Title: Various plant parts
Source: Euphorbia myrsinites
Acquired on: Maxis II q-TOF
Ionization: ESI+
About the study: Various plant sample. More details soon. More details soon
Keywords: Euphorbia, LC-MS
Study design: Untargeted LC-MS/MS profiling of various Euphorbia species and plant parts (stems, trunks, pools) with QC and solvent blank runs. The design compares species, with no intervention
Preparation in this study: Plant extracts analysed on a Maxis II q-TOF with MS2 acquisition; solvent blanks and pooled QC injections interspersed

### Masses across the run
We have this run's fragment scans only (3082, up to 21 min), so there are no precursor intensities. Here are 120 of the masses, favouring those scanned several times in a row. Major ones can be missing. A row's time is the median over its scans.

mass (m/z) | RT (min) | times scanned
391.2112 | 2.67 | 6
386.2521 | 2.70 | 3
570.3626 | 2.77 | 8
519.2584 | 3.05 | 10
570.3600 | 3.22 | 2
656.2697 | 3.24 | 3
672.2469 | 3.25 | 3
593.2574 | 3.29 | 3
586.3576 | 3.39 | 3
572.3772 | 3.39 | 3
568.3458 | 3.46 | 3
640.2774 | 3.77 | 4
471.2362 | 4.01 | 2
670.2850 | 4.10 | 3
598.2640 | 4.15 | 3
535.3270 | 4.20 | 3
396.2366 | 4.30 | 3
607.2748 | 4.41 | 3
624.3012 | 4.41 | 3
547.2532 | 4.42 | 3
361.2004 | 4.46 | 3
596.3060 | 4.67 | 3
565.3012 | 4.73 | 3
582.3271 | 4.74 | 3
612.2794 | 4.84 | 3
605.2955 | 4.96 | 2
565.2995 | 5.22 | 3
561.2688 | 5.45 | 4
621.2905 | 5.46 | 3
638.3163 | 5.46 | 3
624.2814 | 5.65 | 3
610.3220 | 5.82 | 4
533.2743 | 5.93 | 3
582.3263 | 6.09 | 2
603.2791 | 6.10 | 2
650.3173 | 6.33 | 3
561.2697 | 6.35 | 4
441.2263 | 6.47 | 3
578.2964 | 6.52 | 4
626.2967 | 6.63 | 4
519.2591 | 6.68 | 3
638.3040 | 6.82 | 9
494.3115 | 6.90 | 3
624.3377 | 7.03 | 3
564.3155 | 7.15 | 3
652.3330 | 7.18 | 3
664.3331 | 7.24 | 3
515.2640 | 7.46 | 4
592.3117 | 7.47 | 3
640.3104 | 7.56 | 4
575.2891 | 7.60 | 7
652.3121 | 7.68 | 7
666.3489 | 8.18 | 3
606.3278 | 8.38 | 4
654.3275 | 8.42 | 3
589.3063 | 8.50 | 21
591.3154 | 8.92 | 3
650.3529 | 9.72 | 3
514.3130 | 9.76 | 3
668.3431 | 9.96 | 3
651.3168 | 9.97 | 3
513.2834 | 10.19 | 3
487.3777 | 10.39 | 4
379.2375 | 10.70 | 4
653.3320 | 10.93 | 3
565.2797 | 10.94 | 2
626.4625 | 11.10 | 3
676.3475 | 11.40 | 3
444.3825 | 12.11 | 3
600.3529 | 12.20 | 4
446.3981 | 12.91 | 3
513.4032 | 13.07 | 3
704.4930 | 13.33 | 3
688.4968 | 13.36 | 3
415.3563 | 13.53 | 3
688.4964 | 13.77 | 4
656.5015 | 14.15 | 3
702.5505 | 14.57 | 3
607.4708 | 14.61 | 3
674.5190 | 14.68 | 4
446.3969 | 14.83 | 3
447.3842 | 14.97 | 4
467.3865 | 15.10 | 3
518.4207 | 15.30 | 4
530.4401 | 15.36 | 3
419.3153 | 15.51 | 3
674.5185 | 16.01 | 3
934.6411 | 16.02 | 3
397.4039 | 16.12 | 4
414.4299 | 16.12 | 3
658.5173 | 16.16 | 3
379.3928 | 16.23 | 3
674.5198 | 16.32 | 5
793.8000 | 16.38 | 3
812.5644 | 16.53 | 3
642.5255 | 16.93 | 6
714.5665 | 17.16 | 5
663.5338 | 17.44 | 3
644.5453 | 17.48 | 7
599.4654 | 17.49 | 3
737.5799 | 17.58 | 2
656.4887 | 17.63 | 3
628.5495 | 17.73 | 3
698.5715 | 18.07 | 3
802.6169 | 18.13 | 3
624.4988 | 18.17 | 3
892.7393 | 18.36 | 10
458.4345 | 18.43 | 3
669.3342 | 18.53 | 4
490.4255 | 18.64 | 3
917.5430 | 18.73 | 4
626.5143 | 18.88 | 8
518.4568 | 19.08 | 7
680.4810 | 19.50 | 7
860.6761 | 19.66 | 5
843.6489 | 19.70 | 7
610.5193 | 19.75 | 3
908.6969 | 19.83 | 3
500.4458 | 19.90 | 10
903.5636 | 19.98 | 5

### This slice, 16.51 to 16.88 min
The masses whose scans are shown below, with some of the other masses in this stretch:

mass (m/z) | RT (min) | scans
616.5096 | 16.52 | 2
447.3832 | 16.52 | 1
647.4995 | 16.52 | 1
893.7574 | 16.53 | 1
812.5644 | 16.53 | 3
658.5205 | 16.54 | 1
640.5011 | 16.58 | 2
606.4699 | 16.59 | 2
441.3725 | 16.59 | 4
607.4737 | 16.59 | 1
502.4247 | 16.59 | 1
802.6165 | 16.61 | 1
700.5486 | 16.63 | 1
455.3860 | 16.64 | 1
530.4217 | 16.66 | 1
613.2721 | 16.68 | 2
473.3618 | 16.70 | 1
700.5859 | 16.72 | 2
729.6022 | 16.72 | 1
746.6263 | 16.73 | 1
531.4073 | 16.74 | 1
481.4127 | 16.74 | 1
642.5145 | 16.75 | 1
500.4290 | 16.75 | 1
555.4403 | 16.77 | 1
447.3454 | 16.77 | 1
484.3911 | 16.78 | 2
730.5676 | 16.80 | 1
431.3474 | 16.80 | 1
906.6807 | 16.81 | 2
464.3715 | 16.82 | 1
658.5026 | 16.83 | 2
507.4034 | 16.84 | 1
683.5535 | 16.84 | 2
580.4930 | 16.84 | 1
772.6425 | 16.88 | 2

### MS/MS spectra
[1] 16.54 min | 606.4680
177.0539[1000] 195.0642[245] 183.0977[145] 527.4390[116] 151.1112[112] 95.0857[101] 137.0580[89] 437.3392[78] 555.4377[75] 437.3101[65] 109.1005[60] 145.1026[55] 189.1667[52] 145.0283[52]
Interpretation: Small ions: 151.1112 C10H15O+, 109.1005 C8H13+, 95.0857 C7H11+. No confident formula. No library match.

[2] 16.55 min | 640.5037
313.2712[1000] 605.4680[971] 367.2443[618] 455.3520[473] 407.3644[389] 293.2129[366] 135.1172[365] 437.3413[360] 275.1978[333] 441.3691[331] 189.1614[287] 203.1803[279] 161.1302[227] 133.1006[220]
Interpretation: Neutral losses: H2O + NH3 to 605.4680. No confident formula. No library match.

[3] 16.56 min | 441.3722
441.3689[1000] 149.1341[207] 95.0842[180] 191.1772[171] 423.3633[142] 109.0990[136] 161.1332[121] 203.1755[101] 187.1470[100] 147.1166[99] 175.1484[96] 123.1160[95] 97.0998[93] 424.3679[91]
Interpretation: Composition C30H49O2+; not identified further.

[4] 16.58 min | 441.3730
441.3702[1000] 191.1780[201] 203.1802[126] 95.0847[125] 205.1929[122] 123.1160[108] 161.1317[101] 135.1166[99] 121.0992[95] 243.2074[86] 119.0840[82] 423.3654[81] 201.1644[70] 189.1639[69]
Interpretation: Composition C30H49O2+; not identified further.

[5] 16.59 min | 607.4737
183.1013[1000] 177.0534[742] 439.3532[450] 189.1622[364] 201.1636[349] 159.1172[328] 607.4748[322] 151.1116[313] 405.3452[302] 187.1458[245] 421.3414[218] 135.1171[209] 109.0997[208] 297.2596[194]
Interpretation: Small ions: 151.1116 C10H15O+, 135.1171 C10H15+. No confident formula. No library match.

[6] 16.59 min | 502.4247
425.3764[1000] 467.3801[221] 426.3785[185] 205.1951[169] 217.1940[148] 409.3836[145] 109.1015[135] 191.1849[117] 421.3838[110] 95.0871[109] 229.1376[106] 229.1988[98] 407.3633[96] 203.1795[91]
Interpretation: Ion C32H56NO3+, likely [M+NH4]+ of C32H52O3; structure open.
Peaks: 425.3764 = C30H49O+ loss of C2H7NO2; 407.3633 = C30H47+; 217.1940 = C16H25+; 205.1951 = C15H25+; 203.1795 = C15H23+; 109.1015 = C8H13+
Structure candidates for C32H52O3 [M+NH4]+, most likely first: 3Beta-acetoxy-eupha-7,25-dien-24(R)-ol, C=C(C)C(O)CCC(C)C1CCC2(C)C3=CCC4C(C)(C)C(OC(C)=O)CCC4(C)C3CCC12C: 0.13; C=C(C)C(O)CCC(=C)C1CCC2(C)C1CCC1C3(C)CCC(OC(C)=O)C(C)(C)C3CCC12C: 0.05; not listed: 0.82

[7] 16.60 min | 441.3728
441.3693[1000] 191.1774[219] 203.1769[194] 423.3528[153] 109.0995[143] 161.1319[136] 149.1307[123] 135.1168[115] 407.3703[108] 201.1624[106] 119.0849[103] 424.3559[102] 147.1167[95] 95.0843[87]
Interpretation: Composition C30H49O2+; not identified further.

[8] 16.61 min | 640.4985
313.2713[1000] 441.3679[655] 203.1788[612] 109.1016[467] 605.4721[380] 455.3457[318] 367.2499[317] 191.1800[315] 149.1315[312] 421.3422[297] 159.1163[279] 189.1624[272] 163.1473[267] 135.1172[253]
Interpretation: Small ions: 163.1473 C12H19+, 159.1163 C12H15+, 109.1016 C8H13+. No confident formula. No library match.

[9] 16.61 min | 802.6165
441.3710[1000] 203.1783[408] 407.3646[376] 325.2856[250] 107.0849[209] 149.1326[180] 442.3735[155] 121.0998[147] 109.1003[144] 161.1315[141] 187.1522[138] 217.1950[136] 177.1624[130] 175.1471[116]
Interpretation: Small ions: 109.1003 C8H13+, 107.0849 C8H11+. No confident formula. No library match.

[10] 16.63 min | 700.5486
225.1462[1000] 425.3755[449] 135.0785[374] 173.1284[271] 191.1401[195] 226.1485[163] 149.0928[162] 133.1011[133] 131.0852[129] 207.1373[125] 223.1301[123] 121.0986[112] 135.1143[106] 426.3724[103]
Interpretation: Small ions: 131.0852 C10H11+. No confident formula. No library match.

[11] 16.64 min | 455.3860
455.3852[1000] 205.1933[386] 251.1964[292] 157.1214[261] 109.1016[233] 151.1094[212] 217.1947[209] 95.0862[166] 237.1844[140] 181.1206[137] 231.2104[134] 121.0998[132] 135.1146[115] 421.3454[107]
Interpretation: Composition C31H51O2+; not identified further.
Peaks: 455.3852 = C31H51O2+ (precursor); 421.3454 = C30H45O+; 237.1844 = C15H25O2+; 231.2104 = C17H27+; 217.1947 = C16H25+; 205.1933 = C15H25+; 181.1206 = C11H17O2+; 157.1214 = C9H17O2+; 109.1016 = C8H13+

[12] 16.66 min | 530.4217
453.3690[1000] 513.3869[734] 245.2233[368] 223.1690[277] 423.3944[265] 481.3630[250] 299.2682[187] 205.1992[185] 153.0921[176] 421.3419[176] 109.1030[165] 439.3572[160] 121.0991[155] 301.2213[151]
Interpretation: Neutral losses: C3H9NO2 to 439.3572. No confident formula. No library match.

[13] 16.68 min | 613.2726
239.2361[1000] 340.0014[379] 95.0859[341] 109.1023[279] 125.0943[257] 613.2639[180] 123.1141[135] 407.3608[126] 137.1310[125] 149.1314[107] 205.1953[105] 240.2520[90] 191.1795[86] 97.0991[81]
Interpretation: Small ions: 137.1310 C10H17+, 95.0859 C7H11+. No confident formula. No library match.

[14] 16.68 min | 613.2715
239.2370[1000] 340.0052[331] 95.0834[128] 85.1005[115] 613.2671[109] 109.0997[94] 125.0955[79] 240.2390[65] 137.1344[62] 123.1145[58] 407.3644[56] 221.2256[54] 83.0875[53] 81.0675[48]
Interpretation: Small ions: 85.1005 C6H13+. Ranked ion formulas (unconfirmed): C30H42N2NaO10+, score 0.09. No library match.

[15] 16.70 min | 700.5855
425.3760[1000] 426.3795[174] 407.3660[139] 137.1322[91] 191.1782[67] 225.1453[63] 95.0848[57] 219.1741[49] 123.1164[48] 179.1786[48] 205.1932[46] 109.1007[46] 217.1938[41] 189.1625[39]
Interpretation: Ion C44H78NO5+, likely [M+NH4]+ of C44H74O5; structure open.
Peaks: 425.3760 = C30H49O+; 407.3660 = C30H47+; 219.1741 = C15H23O+; 217.1938 = C16H25+; 205.1932 = C15H25+; 191.1782 = C14H23+; 179.1786 = C13H23+; 137.1322 = C10H17+; 123.1164 = C9H15+; 109.1007 = C8H13+; 95.0848 = C7H11+

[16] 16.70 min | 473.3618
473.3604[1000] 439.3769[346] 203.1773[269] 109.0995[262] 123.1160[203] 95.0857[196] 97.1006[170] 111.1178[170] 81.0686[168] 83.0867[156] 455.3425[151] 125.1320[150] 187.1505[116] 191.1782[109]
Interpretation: Composition C30H49O4+; not identified further. May be an in-source fragment.

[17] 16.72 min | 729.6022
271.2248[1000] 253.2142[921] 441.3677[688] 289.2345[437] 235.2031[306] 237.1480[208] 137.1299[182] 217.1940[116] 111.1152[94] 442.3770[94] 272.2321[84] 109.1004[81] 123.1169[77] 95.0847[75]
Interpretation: Tentative composition C46H81O6+.
Peaks: 289.2345 = C16H33O4+; 271.2248 = C16H31O3+; 253.2142 = C16H29O2+; 237.1480 = C14H21O3+; 217.1940 = C16H25+; 123.1169 = C9H15+; 109.1004 = C8H13+; 95.0847 = C7H11+

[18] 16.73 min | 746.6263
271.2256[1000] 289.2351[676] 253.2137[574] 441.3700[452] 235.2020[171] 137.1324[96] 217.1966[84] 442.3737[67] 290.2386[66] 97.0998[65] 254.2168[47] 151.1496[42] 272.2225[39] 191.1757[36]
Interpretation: Tentative composition C46H84NO6+.
Peaks: 441.3700 = C30H49O2+; 289.2351 = C16H33O4+; 271.2256 = C16H31O3+; 253.2137 = C16H29O2+; 137.1324 = C10H17+; 97.0998 = C7H13+

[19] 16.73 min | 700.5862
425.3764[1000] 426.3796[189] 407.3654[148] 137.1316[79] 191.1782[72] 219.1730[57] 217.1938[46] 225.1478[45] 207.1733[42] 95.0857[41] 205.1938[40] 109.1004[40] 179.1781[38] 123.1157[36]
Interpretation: Ion C44H78NO5+, likely [M+NH4]+ of C44H74O5; structure open.
Peaks: 425.3764 = C30H49O+; 407.3654 = C30H47+; 225.1478 = C13H21O3+; 219.1730 = C15H23O+; 217.1938 = C16H25+; 207.1733 = C14H23O+; 191.1782 = C14H23+; 137.1316 = C10H17+; 95.0857 = C7H11+

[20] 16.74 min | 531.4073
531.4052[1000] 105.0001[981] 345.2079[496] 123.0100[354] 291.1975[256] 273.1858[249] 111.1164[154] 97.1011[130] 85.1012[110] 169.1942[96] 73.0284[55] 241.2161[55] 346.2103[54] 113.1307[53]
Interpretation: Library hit: CCCCCCCCCCCCOC(=O)CCSCCC(=O)OCCCCCCC(O)CCCCC; C30H58O5S; [M+H]+. Chain, branch and double-bond positions are not determined.
Peaks: 531.4052 = C30H59O5S+ (precursor); 345.2079 = C18H33O4S+; 291.1975 = C15H31O3S+; 273.1858 = C15H29O2S+; 241.2161 = C15H29O2+; 169.1942 = C12H25+; 123.0100 = C3H7O3S+; 111.1164 = C8H15+; 105.0001 = C3H5O2S+; 97.1011 = C7H13+; 85.1012 = C6H13+; 73.0284 = C3H5O2+

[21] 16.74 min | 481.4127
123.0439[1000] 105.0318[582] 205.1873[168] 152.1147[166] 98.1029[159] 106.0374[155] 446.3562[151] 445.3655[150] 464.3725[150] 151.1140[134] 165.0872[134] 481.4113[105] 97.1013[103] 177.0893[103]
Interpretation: Small ions: 123.0439 C7H7O2+, 97.1013 C7H13+. No confident formula. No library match.

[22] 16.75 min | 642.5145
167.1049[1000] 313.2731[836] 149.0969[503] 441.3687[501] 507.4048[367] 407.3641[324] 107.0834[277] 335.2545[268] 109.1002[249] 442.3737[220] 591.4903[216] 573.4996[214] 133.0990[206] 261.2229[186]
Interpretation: Tentative composition C33H72NO10+. The call may need more than this one scan.
Peaks: 335.2545 = C21H35O3+; 313.2731 = C19H37O3+; 167.1049 = C10H15O2+; 109.1002 = C8H13+

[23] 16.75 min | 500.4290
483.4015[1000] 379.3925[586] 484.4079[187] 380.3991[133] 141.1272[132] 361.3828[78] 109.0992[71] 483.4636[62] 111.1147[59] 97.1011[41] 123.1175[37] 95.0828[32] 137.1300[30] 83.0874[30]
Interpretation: Ion C29H58NO5+, likely [M+NH4]+ of C29H54O5; structure open.
Peaks: 483.4015 = C29H55O5+ loss of NH3; 379.3925 = C26H51O+; 361.3828 = C26H49+; 141.1272 = C9H17O+; 97.1011 = C7H13+

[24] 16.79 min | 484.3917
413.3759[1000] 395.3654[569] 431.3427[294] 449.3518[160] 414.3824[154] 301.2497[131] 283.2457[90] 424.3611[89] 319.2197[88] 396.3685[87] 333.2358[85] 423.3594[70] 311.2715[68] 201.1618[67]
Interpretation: Tentative composition C29H55ClNO2+.
Peaks: 449.3518 = C29H50ClO+ loss of H2O + NH3; 431.3427 = C29H48Cl+ loss of 2 H2O + NH3; 414.3824 = C26H53ClN+ loss of C3H2O2; 201.1618 = C15H21+

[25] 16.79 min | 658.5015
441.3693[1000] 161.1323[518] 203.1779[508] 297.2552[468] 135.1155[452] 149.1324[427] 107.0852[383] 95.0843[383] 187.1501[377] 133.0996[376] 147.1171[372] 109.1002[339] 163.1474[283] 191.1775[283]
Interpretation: Ion C40H68NO6+, likely [M+NH4]+ of C40H64O6; structure open.
Peaks: 441.3693 = C30H49O2+; 297.2552 = C22H33+; 203.1779 = C15H23+; 191.1775 = C14H23+; 163.1474 = C12H19+; 147.1171 = C11H15+; 135.1155 = C10H15+; 109.1002 = C8H13+; 107.0852 = C8H11+; 95.0843 = C7H11+

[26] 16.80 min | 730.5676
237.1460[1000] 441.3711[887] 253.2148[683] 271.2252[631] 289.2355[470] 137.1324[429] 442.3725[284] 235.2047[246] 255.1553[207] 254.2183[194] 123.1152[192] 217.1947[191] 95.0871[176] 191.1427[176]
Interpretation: Small ions: 137.1324 C10H17+. No confident formula. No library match.

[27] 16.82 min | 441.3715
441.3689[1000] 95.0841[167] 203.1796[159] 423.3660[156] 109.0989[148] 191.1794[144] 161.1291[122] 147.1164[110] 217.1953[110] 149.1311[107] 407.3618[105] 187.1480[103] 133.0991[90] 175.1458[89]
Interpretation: Composition C30H49O2+; not identified further. This scan alone may not settle the call.

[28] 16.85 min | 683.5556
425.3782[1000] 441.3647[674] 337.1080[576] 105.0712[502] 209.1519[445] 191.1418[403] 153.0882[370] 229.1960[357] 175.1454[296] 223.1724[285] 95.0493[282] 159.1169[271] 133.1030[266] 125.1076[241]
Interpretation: Small ions: 159.1169 C12H15+, 125.1076 C7H13N2+, 95.0493 C6H7O+. No confident formula. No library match.

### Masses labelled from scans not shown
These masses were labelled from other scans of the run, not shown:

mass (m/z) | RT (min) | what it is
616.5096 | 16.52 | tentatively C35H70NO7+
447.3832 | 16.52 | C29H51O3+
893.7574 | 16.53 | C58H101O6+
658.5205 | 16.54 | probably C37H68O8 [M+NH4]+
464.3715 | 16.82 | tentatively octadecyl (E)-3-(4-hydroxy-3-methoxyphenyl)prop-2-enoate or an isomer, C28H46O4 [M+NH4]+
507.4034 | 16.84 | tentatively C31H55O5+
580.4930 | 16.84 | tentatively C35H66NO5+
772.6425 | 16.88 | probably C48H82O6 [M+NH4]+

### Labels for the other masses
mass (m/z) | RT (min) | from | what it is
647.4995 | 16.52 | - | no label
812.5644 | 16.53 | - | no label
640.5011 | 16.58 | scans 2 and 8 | no label
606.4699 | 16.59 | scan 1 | no label
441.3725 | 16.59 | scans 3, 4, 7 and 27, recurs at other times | probably C30H49O2+ (perhaps background, or a peak's tail)
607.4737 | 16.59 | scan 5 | no label
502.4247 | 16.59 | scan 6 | probably C32H52O3 [M+NH4]+
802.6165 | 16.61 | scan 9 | no label
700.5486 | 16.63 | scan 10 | no label
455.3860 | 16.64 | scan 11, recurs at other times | C31H51O2+ (perhaps background, or a peak's tail)
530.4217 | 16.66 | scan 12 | no label
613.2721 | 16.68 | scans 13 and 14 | no label
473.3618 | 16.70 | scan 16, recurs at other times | probably C30H49O4+ (perhaps background, or a peak's tail)
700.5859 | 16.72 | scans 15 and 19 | probably C44H74O5 [M+NH4]+
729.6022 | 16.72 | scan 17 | tentatively C46H81O6+
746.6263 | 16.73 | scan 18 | tentatively C46H84NO6+
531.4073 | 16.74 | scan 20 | putatively CCCCCCCCCCCCOC(=O)CCSCCC(=O)OCCCCCCC(O)CCCCC or an isomer, C30H58O5S [M+H]+, usually a lab contaminant
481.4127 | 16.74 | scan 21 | no label
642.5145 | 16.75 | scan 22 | tentatively C33H72NO10+
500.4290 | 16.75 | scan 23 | probably C29H54O5 [M+NH4]+
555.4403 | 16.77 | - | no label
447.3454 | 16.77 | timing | probably [M+H]+ of the molecule that gives 464.3715 (C28H46O4)
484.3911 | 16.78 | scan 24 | tentatively C29H55ClNO2+
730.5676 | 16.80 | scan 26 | no label
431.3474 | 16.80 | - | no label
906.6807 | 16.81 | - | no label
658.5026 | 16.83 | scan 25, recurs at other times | probably C40H64O6 [M+NH4]+ (perhaps background, or a peak's tail)
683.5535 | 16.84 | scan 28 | no label

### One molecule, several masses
- At 16.82 min, 2 masses probably come from one molecule, tentatively octadecyl (E)-3-(4-hydroxy-3-methoxyphenyl)prop-2-enoate or an isomer (C28H46O4): 464.3715 [M+NH4]+ and 447.3454 [M+H]+.